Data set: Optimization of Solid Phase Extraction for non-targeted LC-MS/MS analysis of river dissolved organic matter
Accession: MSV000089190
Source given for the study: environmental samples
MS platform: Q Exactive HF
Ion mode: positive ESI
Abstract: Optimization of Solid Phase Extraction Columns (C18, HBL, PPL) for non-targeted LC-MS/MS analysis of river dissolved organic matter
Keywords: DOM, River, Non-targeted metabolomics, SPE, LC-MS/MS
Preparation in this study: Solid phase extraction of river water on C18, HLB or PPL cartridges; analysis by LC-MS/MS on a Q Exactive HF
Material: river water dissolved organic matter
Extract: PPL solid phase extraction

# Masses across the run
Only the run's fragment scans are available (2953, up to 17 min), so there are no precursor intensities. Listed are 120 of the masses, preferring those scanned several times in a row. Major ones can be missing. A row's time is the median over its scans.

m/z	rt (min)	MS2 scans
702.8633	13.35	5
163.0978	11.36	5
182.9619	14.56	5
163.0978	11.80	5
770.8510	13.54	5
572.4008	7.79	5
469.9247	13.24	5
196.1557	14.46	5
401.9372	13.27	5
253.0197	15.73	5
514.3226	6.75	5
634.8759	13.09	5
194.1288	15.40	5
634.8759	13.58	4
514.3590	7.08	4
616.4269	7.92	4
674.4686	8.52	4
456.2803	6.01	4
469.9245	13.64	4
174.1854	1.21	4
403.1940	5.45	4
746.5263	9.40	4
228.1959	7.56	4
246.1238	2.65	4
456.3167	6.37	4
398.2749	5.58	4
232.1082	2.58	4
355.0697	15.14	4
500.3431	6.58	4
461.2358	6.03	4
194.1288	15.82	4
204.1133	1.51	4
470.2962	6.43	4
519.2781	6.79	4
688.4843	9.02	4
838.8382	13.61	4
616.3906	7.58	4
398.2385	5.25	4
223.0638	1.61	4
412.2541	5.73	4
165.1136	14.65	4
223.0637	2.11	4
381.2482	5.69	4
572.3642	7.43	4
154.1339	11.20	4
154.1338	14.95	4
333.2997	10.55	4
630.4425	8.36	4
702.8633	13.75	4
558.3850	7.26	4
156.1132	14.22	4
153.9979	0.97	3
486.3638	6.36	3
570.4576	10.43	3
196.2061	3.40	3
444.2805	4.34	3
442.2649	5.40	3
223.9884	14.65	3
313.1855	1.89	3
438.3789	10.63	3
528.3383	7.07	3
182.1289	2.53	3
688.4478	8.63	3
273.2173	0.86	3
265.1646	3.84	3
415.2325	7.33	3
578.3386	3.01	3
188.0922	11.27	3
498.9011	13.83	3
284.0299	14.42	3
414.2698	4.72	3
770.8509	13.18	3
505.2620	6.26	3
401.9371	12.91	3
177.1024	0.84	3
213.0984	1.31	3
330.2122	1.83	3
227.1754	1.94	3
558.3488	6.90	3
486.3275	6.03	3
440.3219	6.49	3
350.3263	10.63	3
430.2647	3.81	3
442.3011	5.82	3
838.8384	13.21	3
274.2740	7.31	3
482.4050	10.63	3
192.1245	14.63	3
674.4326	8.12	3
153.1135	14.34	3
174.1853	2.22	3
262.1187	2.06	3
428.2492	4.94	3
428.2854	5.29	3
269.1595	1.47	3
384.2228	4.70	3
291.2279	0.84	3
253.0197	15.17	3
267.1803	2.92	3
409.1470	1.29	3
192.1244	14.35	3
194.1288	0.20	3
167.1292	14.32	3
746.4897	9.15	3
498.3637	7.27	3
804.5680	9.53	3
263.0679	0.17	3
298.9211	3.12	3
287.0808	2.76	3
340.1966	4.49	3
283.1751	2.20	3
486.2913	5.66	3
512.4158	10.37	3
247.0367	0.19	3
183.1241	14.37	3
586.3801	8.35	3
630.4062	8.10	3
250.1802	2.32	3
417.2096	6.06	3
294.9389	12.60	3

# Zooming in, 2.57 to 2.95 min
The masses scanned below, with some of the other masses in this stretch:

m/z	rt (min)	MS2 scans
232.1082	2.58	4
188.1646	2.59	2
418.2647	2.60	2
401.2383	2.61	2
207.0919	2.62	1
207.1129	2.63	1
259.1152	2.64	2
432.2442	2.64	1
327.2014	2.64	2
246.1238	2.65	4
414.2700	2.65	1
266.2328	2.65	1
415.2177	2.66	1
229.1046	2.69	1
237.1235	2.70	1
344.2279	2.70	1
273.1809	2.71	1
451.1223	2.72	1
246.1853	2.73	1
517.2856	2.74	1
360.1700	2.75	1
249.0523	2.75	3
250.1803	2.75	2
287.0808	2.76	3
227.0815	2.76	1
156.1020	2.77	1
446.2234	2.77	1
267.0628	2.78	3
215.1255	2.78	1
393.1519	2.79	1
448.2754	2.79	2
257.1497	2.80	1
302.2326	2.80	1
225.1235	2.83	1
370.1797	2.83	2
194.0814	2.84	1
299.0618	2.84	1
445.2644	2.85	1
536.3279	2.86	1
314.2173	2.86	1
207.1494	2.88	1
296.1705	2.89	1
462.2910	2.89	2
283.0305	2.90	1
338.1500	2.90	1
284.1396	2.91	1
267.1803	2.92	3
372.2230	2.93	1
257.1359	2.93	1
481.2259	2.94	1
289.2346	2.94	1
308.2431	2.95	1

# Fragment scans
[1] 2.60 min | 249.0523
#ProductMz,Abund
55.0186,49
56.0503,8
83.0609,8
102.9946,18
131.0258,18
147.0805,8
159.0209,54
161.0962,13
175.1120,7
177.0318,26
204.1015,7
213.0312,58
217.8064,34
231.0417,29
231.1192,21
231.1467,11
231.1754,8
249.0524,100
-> Ion formula probably C9H14O6P+.
Assigned peaks:
  55.0186 = C3H3O+
  159.0209 = C6H8O3P+
  177.0318 = C6H10O4P+
  213.0312 = C9H10O4P+
  231.0417 = C9H12O5P+
  249.0524 = C9H14O6P+ (precursor)

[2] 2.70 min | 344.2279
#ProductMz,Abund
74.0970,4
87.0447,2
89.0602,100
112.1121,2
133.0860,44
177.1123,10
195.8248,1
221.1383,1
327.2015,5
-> C14H30O8, seen as [M+NH4]+; assigned to heptaethylene glycol, OCCOCCOCCOCCOCCOCCOCCO. Likely class: Organooxygen compounds.
Ranked candidates for C14H30O8 [M+NH4]+:
  heptaethylene glycol, OCCOCCOCCOCCOCCOCCOCCO, p=95%
  none of these, p=5%
Assigned peaks:
  89.0602 = C4H9O2+
  133.0860 = C6H13O3+
  177.1123 = C8H17O4+
  327.2015 = C14H31O8+

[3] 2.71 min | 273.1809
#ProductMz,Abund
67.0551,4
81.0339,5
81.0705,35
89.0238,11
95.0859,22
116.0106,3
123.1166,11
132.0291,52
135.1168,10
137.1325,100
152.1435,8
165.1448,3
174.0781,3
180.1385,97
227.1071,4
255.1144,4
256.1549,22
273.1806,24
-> C13H25N2O4+; most likely C13H21NO4 as [M+NH4]+. No structure assigned.
Assigned peaks:
  67.0551 = C5H7+
  81.0339 = C5H5O+
  81.0705 = C6H9+
  89.0238 = C3H5O3+
  95.0859 = C7H11+
  123.1166 = C9H15+
  132.0291 = C4H6NO4+
  135.1168 = C10H15+
  137.1325 = C10H17+
  152.1435 = C10H18N+
  180.1385 = C11H18NO+
  256.1549 = C13H22NO4+
  273.1806 = C13H25N2O4+ (precursor)

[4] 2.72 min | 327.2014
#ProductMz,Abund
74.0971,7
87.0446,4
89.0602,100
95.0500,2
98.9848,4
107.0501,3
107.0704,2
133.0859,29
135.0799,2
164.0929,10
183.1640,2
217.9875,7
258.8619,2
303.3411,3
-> Appears at about the same time as scan 2, and the two masses fit one molecule, C14H30O8, as [M+NH4]+ there and [M+H]+ here. C14H30O8, seen as [M+H]+; assigned to heptaethylene glycol, OCCOCCOCCOCCOCCOCCOCCO.
Ranked candidates for C14H30O8 [M+H]+:
  heptaethylene glycol, OCCOCCOCCOCCOCCOCCOCCO, p=95%
  none of these, p=5%
Assigned peaks:
  87.0446 = C4H7O2+
  89.0602 = C4H9O2+
  133.0859 = C6H13O3+

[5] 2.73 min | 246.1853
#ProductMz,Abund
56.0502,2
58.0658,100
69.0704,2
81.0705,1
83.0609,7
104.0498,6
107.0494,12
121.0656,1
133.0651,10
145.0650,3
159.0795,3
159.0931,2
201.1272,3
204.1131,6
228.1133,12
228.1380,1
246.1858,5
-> Likely Desvenlafaxine, CN(C)CC(c1ccc(O)cc1)C1(O)CCCCC1 (C16H25NO2, [M+H-H2O]+).
Ranked candidates:
  Desvenlafaxine, CN(C)CC(c1ccc(O)cc1)C1(O)CCCCC1 as [M+H-H2O]+, p=79%
  4-[1-(cyclohexen-1-yl)-2-(dimethylamino)ethyl]phenol, CN(C)CC(C1=CCCCC1)c1ccc(O)cc1 as [M+H]+, p=7%
  none of these, p=14%
Assigned peaks:
  58.0658 = C3H8N+ dimethyliminium
  104.0498 = C7H6N+
  107.0494 = C7H7O+
  133.0651 = C9H9O+
  246.1858 = C16H24NO+ (precursor)

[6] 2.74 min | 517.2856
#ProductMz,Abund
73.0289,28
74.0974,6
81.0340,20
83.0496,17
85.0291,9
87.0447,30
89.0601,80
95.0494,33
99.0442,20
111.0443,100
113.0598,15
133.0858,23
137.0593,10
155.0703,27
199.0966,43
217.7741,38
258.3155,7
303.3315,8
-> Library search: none. Formula candidates: C22H45O13+ 0.82. If right, neutral C22H44O13, [M+H]+. Assuming C22H45O13+: assigned ions: 199.0966 C10H15O4+, 155.0703 C8H11O3+, 137.0593 C8H9O2+, 133.0858 C6H13O3+, 113.0598 C6H9O2+, 111.0443 C6H7O2+, 99.0442 C5H7O2+, 95.0494 C6H7O+, 89.0601 C4H9O2+, 87.0447 C4H7O2+, 85.0291 C4H5O2+, 83.0496 C5H7O+, 81.0340 C5H5O+, 73.0289 C3H5O2+.

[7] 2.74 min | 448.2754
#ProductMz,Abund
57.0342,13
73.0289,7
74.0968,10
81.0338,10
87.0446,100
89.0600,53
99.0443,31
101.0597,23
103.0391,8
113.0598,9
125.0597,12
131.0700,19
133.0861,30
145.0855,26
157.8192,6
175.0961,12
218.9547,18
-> C18H42NO11+; most likely C18H38O11 as [M+NH4]+. No structure assigned.
Assigned peaks:
  57.0342 = C3H5O+
  73.0289 = C3H5O2+
  81.0338 = C5H5O+
  87.0446 = C4H7O2+
  89.0600 = C4H9O2+
  99.0443 = C5H7O2+
  101.0597 = C5H9O2+
  103.0391 = C4H7O3+
  113.0598 = C6H9O2+
  125.0597 = C7H9O2+
  131.0700 = C6H11O3+
  133.0861 = C6H13O3+
  145.0855 = C7H13O3+
  175.0961 = C8H15O4+

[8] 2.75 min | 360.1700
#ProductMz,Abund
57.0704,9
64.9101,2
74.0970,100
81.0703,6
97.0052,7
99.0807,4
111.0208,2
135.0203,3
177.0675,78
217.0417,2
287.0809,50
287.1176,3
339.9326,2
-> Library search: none. Formula candidates: C13H32NO6P2+ 0.10. By mass alone: 81.0703 C6H9+, 74.0970 C4H12N+.

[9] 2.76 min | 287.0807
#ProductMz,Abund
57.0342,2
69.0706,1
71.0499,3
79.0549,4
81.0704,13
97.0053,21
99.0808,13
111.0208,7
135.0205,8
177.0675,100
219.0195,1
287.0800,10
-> Likely CCC1(COP(C)(=O)OC)COP(C)(=O)OC1 (C9H20O6P2, [M+H]+).
Ranked candidates for C9H20O6P2 [M+H]+:
  CCC1(COP(C)(=O)OC)COP(C)(=O)OC1, p=78%
  none of these, p=22%
Assigned peaks:
  81.0704 = C6H9+
  97.0053 = CH6O3P+
  99.0808 = C6H11O+
  111.0208 = C2H8O3P+
  135.0205 = C4H8O3P+
  177.0675 = C7H14O3P+
  287.0800 = C9H21O6P2+ (precursor)

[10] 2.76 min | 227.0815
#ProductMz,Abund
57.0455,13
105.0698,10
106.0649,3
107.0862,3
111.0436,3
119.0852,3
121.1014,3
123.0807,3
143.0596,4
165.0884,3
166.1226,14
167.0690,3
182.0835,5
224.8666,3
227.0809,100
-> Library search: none. No confident formula. By mass alone: 123.0807 C8H11O+, 121.1014 C9H13+, 106.0649 C7H8N+, 105.0698 C8H9+.

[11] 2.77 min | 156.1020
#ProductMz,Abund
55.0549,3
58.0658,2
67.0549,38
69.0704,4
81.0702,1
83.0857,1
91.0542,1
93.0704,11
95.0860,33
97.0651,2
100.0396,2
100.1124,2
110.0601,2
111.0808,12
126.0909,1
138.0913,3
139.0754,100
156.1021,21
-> The ion is C8H14NO2+.
Assigned peaks:
  67.0549 = C5H7+
  93.0704 = C7H9+
  95.0860 = C7H11+
  111.0808 = C7H11O+
  139.0754 = C8H11O2+
  156.1021 = C8H14NO2+ (precursor)

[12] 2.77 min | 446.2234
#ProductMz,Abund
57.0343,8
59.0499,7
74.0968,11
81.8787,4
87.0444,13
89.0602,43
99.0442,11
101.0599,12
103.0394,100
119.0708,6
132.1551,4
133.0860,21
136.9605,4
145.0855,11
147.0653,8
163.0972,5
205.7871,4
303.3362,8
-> Ion formula probably C17H36NO12+.
Assigned peaks:
  57.0343 = C3H5O+
  59.0499 = C3H7O+
  87.0444 = C4H7O2+
  89.0602 = C4H9O2+
  99.0442 = C5H7O2+
  101.0599 = C5H9O2+
  103.0394 = C4H7O3+
  119.0708 = C5H11O3+
  133.0860 = C6H13O3+
  145.0855 = C7H13O3+
  147.0653 = C6H11O4+
  163.0972 = C7H15O4+

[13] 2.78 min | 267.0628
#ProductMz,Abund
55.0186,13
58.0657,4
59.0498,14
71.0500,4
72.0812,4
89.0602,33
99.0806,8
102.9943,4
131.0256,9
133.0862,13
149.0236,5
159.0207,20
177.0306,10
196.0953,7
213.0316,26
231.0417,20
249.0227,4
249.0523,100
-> [M+H]+ of C9H15O7P; best candidate, uncertain: 3-[bis(2-carboxyethyl)phosphoryl]propanoic acid, O=C(O)CCP(=O)(CCC(=O)O)CCC(=O)O.
Ranked candidates for C9H15O7P [M+H]+:
  3-[bis(2-carboxyethyl)phosphoryl]propanoic acid, O=C(O)CCP(=O)(CCC(=O)O)CCC(=O)O, p=51%
  none of these, p=49%
Assigned peaks:
  55.0186 = C3H3O+
  59.0498 = C3H7O+
  89.0602 = C4H9O2+
  99.0806 = C6H11O+
  133.0862 = C6H13O3+
  149.0236 = C8H5O3+
  159.0207 = C6H8O3P+
  177.0306 = C6H10O4P+
  213.0316 = C9H10O4P+
  231.0417 = C9H12O5P+
  249.0523 = C9H14O6P+

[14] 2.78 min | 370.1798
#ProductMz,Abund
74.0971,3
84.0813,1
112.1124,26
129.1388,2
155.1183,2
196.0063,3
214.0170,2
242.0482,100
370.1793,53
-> Neutral formula C17H27N3O4S ([M+H]+); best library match Amisulpride, SMILES CCN1CCCC1CNC(=O)c1cc(S(=O)(=O)CC)c(N)cc1OC.
Assigned peaks:
  112.1124 = C7H14N+
  129.1388 = C7H17N2+
  155.1183 = C8H15N2O+
  196.0063 = C8H6NO3S+
  214.0170 = C8H8NO4S+
  242.0482 = C10H12NO4S+
  370.1793 = C17H28N3O4S+ (precursor)

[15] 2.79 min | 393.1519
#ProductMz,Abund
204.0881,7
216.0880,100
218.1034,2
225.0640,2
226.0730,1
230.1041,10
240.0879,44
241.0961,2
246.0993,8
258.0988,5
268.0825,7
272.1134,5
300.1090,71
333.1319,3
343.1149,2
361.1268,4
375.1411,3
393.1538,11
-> [M+H]+ of C16H20N6O6; best candidate, uncertain: COC(=O)NC(C(=O)OC)C(O)Cc1c(C)nc2n(C)c3nc[nH]c3c(=O)n12.
Ranked candidates for C16H20N6O6 [M+H]+:
  COC(=O)NC(C(=O)OC)C(O)Cc1c(C)nc2n(C)c3nc[nH]c3c(=O)n12, p=67%
  COC(=O)NC(CC(O)c1c(C)nc2n(C)c3nc[nH]c3c(=O)n12)C(=O)OC (in silico), p=3%
  none of these, p=30%
Assigned peaks:
  204.0881 = C9H10N5O+
  216.0880 = C10H10N5O+
  230.1041 = C11H12N5O+
  246.0993 = C11H12N5O2+
  258.0988 = C12H12N5O2+
  272.1134 = C12H18NO6+
  300.1090 = C14H14N5O3+
  393.1538 = C16H21N6O6+ (precursor)

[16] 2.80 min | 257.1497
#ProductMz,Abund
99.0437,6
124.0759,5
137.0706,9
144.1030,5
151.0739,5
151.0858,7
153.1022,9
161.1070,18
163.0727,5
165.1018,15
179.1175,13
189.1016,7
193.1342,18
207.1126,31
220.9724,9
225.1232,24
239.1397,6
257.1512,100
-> C12H21N2O4+; most likely C12H20N2O4 as [M+H]+. No structure assigned.
Assigned peaks:
  99.0437 = C5H7O2+
  124.0759 = C7H10NO+
  137.0706 = C7H9N2O+
  144.1030 = C7H14NO2+
  151.0858 = C8H11N2O+
  153.1022 = C8H13N2O+
  161.1070 = C10H13N2+
  165.1018 = C9H13N2O+
  179.1175 = C10H15N2O+
  189.1016 = C11H13N2O+
  193.1342 = C11H17N2O+
  207.1126 = C11H15N2O2+
  225.1232 = C11H17N2O3+
  239.1397 = C12H19N2O3+
  257.1512 = C12H21N2O4+ (precursor)

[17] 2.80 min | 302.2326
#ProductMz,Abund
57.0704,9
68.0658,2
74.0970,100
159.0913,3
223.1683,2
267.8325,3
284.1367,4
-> The ion is C16H32NO4+.
Assigned peaks:
  57.0704 = C4H9+
  74.0970 = C4H12N+

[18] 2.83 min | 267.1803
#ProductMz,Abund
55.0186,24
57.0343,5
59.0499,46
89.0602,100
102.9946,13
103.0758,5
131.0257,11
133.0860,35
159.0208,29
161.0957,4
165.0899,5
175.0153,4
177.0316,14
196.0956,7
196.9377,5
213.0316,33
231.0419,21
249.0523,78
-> C12H27O6+; most likely C12H26O6 as [M+H]+. No structure assigned.
Ranked candidates for C12H26O6 [M+H]+:
  OCCCOCCCOCCOCCOCCO (in silico), p=12%
  CC(O)COC(C)COCCOCCOCCO (in silico), p=4%
  none of these, p=84%
Assigned peaks:
  55.0186 = C3H3O+
  57.0343 = C3H5O+
  59.0499 = C3H7O+
  89.0602 = C4H9O2+
  103.0758 = C5H11O2+
  133.0860 = C6H13O3+

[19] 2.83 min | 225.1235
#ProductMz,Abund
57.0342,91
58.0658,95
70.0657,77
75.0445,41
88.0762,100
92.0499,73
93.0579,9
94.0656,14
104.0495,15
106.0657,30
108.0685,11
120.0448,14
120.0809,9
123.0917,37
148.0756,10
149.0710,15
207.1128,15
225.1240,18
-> C11H17N2O3+; most likely C11H16N2O3 as [M+H]+. No structure assigned.
Assigned peaks:
  57.0342 = C3H5O+
  58.0658 = C3H8N+
  70.0657 = C4H8N+
  75.0445 = C3H7O2+
  88.0762 = C4H10NO+
  92.0499 = C6H6N+
  94.0656 = C6H8N+
  104.0495 = C7H6N+
  106.0657 = C7H8N+
  108.0685 = C6H8N2+•
  120.0448 = C7H6NO+
  120.0809 = C8H10N+
  123.0917 = C7H11N2+
  148.0756 = C9H10NO+
  149.0710 = C8H9N2O+
  207.1128 = C11H15N2O2+
  225.1240 = C11H17N2O3+ (precursor)

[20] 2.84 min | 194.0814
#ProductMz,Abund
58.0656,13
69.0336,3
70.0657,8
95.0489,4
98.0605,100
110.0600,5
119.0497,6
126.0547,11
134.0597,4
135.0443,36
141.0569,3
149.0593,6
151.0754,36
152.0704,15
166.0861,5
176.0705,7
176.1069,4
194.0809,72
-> [M+H]+ of C10H11NO3; best candidate, uncertain: 1-[2-(furan-2-yl)-2-oxoethyl]pyrrolidin-2-one, O=C(CN1CCCC1=O)c1ccco1.
Ranked candidates for C10H11NO3 [M+H]+:
  1-[2-(furan-2-yl)-2-oxoethyl]pyrrolidin-2-one, O=C(CN1CCCC1=O)c1ccco1, p=52%
  none of these, p=48%
Assigned peaks:
  58.0656 = C3H8N+
  70.0657 = C4H8N+
  95.0489 = C6H7O+
  98.0605 = C5H8NO+
  110.0600 = C6H8NO+
  119.0497 = C8H7O+
  126.0547 = C6H8NO2+
  134.0597 = C8H8NO+
  135.0443 = C8H7O2+
  149.0593 = C9H9O2+
  151.0754 = C9H11O2+
  152.0704 = C8H10NO2+
  166.0861 = C9H12NO2+
  176.0705 = C10H10NO2+
  194.0809 = C10H12NO3+ (precursor)

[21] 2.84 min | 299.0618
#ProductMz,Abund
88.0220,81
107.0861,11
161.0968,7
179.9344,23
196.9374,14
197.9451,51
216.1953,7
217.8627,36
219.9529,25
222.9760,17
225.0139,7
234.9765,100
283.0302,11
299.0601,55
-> Likely inorganic or metal-containing ion.

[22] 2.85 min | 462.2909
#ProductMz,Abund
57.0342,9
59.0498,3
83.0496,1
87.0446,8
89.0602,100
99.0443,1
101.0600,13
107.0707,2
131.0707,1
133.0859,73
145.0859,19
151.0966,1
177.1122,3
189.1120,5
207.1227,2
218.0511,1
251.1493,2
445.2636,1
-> C19H44NO11+; most likely C19H40O11 as [M+NH4]+. No structure assigned.
Ranked candidates for C19H40O11 [M+NH4]+:
  OCCOCCOCCOCCOCC(O)COCCOCCOCCOCCO (in silico), p=6%
  OCCOCCOCCOCCOCCOCC(O)COCCOCCOCCO (in silico), p=5%
  none of these, p=89%
Assigned peaks:
  57.0342 = C3H5O+
  87.0446 = C4H7O2+
  89.0602 = C4H9O2+
  101.0600 = C5H9O2+
  133.0859 = C6H13O3+
  145.0859 = C7H13O3+
  189.1120 = C9H17O4+

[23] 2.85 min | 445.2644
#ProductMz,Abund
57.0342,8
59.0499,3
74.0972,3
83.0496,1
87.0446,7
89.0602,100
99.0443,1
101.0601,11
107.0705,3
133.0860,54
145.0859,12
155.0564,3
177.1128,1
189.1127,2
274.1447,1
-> Elutes with scan 22, and the two masses fit one molecule, C19H40O11, as [M+NH4]+ there and [M+H]+ here. That would make the ion C19H41O11+.
Assigned peaks:
  57.0342 = C3H5O+
  87.0446 = C4H7O2+
  89.0602 = C4H9O2+
  101.0601 = C5H9O2+
  133.0860 = C6H13O3+
  145.0859 = C7H13O3+

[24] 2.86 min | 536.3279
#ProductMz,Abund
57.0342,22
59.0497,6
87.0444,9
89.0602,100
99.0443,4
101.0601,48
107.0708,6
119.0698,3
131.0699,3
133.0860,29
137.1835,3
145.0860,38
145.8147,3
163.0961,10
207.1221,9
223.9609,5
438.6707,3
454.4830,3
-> C22H50NO13+; most likely C22H46O13 as [M+NH4]+. No structure assigned.
Ranked candidates for C22H46O13 [M+NH4]+:
  OCCOCCOCCOCCOCC(O)COCC(O)COCCOCCOCCOCCO (in silico), p=9%
  OCCOCCOCCOCC(O)COCCOCCOCC(O)COCCOCCOCCO (in silico), p=5%
  OCCOCC(COCCO)(COCCO)COCC(COCCO)(COCCO)COCCO, p=3%
  none of these, p=83%
Assigned peaks:
  57.0342 = C3H5O+
  59.0497 = C3H7O+
  87.0444 = C4H7O2+
  89.0602 = C4H9O2+
  99.0443 = C5H7O2+
  101.0601 = C5H9O2+
  107.0708 = C4H11O3+
  133.0860 = C6H13O3+
  145.0860 = C7H13O3+
  163.0961 = C7H15O4+
  207.1221 = C9H19O5+

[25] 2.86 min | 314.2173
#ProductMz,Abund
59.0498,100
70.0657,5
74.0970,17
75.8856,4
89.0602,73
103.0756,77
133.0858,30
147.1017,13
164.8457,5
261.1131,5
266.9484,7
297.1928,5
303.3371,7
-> Likely hexaethylene glycol monomethyl ether, COCCOCCOCCOCCOCCOCCO (C13H28O7, [M+NH4]+). Likely class: Organooxygen compounds.
Ranked candidates for C13H28O7 [M+NH4]+:
  hexaethylene glycol monomethyl ether, COCCOCCOCCOCCOCCOCCO, p=77%
  none of these, p=23%
Assigned peaks:
  59.0498 = C3H7O+
  89.0602 = C4H9O2+
  103.0756 = C5H11O2+
  133.0858 = C6H13O3+
  147.1017 = C7H15O3+

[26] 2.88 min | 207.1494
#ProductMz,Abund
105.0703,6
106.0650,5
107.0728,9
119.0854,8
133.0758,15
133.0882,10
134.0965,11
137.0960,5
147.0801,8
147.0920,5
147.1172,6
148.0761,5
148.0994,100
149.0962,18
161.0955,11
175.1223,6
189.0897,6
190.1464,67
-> C12H19N2O+; most likely C12H18N2O as [M+H]+. No structure assigned.
Ranked candidates for C12H18N2O [M+H]+:
  CCCCc1ccc(N=CNO)c(C)c1, p=24%
  1-[4-(dimethylamino)phenyl]-N-propan-2-ylmethanimine oxide, CC(C)[N+]([O-])=Cc1ccc(N(C)C)cc1, p=4%
  none of these, p=72%
Assigned peaks:
  105.0703 = C8H9+
  106.0650 = C7H8N+
  119.0854 = C9H11+
  133.0758 = C8H9N2+
  134.0965 = C9H12N+
  137.0960 = C9H13O+
  147.0801 = C10H11O+
  147.0920 = C9H11N2+
  147.1172 = C11H15+
  148.0761 = C9H10NO+
  148.0994 = C9H12N2+•
  149.0962 = C10H13O+
  161.0955 = C11H13O+
  175.1223 = C11H15N2+
  190.1464 = C12H18N2+•

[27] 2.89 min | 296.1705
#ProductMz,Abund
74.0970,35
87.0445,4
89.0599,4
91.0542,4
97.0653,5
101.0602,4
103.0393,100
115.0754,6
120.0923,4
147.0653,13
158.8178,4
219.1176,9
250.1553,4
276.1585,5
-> The ion is C12H26NO7+.
Assigned peaks:
  87.0445 = C4H7O2+
  89.0599 = C4H9O2+
  91.0542 = C7H7+
  97.0653 = C6H9O+
  101.0602 = C5H9O2+
  103.0393 = C4H7O3+
  115.0754 = C6H11O2+
  147.0653 = C6H11O4+

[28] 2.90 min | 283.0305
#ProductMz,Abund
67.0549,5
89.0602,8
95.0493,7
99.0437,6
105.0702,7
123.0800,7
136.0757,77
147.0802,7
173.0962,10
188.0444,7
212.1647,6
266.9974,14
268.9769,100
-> Likely inorganic or metal-containing ion. This scan alone may not settle the call.

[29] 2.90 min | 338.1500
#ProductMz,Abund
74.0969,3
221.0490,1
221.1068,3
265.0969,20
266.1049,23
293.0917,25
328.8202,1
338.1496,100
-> Likely Zolpidem carboxylic acid, Cc1ccc2nc(-c3ccc(C(=O)O)cc3)c(CC(=O)N(C)C)n2c1 (C19H19N3O3, [M+H]+).
Ranked candidates for C19H19N3O3 [M+H]+:
  Zolpidem carboxylic acid, Cc1ccc2nc(-c3ccc(C(=O)O)cc3)c(CC(=O)N(C)C)n2c1, p=85%
  Cc1ccc(-c2nc3ccc(C(=O)O)cn3c2CC(=O)N(C)C)cc1, p=9%
  none of these, p=6%
Assigned peaks:
  74.0969 = C4H12N+
  221.1068 = C15H13N2+
  265.0969 = C16H13N2O2+
  266.1049 = C16H14N2O2+•
  293.0917 = C17H13N2O3+
  338.1496 = C19H20N3O3+ (precursor)

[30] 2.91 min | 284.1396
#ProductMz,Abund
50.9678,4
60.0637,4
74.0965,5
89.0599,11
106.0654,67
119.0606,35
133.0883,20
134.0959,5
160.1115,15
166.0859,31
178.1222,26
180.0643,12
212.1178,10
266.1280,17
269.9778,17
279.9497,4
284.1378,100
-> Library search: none. No confident formula. By mass alone: 119.0606 C7H7N2+, 106.0654 C7H8N+, 89.0599 C4H9O2+, 74.0965 C4H12N+.

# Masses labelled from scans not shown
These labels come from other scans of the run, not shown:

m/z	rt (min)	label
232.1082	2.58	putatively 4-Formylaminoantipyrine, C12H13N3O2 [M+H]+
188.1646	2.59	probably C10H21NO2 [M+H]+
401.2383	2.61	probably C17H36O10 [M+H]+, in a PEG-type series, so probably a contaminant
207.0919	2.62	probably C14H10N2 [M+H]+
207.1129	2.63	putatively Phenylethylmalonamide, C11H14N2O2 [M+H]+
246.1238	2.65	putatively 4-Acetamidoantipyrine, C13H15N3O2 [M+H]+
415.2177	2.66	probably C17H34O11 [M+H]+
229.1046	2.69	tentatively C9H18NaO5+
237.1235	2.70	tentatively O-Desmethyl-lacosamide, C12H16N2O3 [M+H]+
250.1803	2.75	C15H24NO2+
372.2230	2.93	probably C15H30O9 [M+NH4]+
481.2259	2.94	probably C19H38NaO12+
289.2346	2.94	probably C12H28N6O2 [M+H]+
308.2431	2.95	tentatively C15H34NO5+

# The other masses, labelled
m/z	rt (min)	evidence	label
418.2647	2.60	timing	probably [M+NH4]+ of the molecule that gives 401.2383 (C17H36O10), in a PEG-type series, so probably a contaminant
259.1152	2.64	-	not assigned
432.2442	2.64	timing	probably [M+NH4]+ of the molecule that gives 415.2177 (C17H34O11)
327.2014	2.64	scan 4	heptaethylene glycol, C14H30O8 [M+H]+, usually a lab contaminant
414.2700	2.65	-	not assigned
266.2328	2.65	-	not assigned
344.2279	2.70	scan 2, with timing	probably [M+NH4]+ of the molecule that gives 327.2014 (heptaethylene glycol), usually a lab contaminant
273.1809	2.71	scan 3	probably C13H21NO4 [M+NH4]+
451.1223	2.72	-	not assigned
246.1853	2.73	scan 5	likely Desvenlafaxine, C16H25NO2 [M+H-H2O]+
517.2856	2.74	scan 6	not assigned
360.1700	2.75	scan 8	not assigned
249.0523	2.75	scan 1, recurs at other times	tentatively C9H14O6P+ (perhaps background, or a peak's tail)
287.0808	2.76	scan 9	likely CCC1(COP(C)(=O)OC)COP(C)(=O)OC1, C9H20O6P2 [M+H]+, usually a lab contaminant
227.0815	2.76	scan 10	not assigned
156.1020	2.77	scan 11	C8H14NO2+
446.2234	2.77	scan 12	tentatively C17H36NO12+
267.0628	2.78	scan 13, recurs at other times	tentatively 3-[bis(2-carboxyethyl)phosphoryl]propanoic acid, C9H15O7P [M+H]+ (perhaps background, or a peak's tail)
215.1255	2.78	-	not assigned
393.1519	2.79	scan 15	tentatively COC(=O)NC(C(=O)OC)C(O)Cc1c(C)nc2n(C)c3nc[nH]c3c(=O)n12, C16H20N6O6 [M+H]+
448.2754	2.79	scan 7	probably C18H38O11 [M+NH4]+
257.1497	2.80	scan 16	probably C12H20N2O4 [M+H]+
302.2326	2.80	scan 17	C16H32NO4+
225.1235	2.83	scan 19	probably C11H16N2O3 [M+H]+
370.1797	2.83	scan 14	putatively Amisulpride, C17H27N3O4S [M+H]+
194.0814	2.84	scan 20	tentatively 1-[2-(furan-2-yl)-2-oxoethyl]pyrrolidin-2-one, C10H11NO3 [M+H]+
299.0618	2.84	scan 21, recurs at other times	probably an inorganic or metal-containing ion (perhaps background, or a peak's tail)
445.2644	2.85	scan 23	probably C19H40O11 [M+H]+, in a PEG-type series, so probably a contaminant
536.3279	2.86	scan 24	probably C22H46O13 [M+NH4]+
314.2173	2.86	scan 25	likely hexaethylene glycol monomethyl ether, C13H28O7 [M+NH4]+, usually a lab contaminant
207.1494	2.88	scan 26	probably C12H18N2O [M+H]+
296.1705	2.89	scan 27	C12H26NO7+
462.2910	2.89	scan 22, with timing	probably [M+NH4]+ of the molecule that gives 445.2644 (C19H40O11), in a PEG-type series, so probably a contaminant
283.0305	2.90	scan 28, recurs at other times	probably an inorganic or metal-containing ion (perhaps background, or a peak's tail)
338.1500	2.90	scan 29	likely Zolpidem carboxylic acid, C19H19N3O3 [M+H]+
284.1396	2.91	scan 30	not assigned
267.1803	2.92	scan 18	probably C12H26O6 [M+H]+
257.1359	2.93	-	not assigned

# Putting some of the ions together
- At 2.61 min, 2 masses probably come from one molecule, C17H36O10, in a PEG-type series, so probably a contaminant: 401.2383 [M+H]+ and 418.2647 [M+NH4]+.
- At 2.64 min, 2 masses probably come from one molecule, heptaethylene glycol (C14H30O8), usually a lab contaminant: 327.2014 [M+H]+ and 344.2279 [M+NH4]+.
- At 2.66 min, 2 masses probably come from one molecule, C17H34O11: 415.2177 [M+H]+ and 432.2442 [M+NH4]+.
- At 2.85 min, 2 masses probably come from one molecule, C19H40O11, in a PEG-type series, so probably a contaminant: 445.2644 [M+H]+ and 462.2910 [M+NH4]+.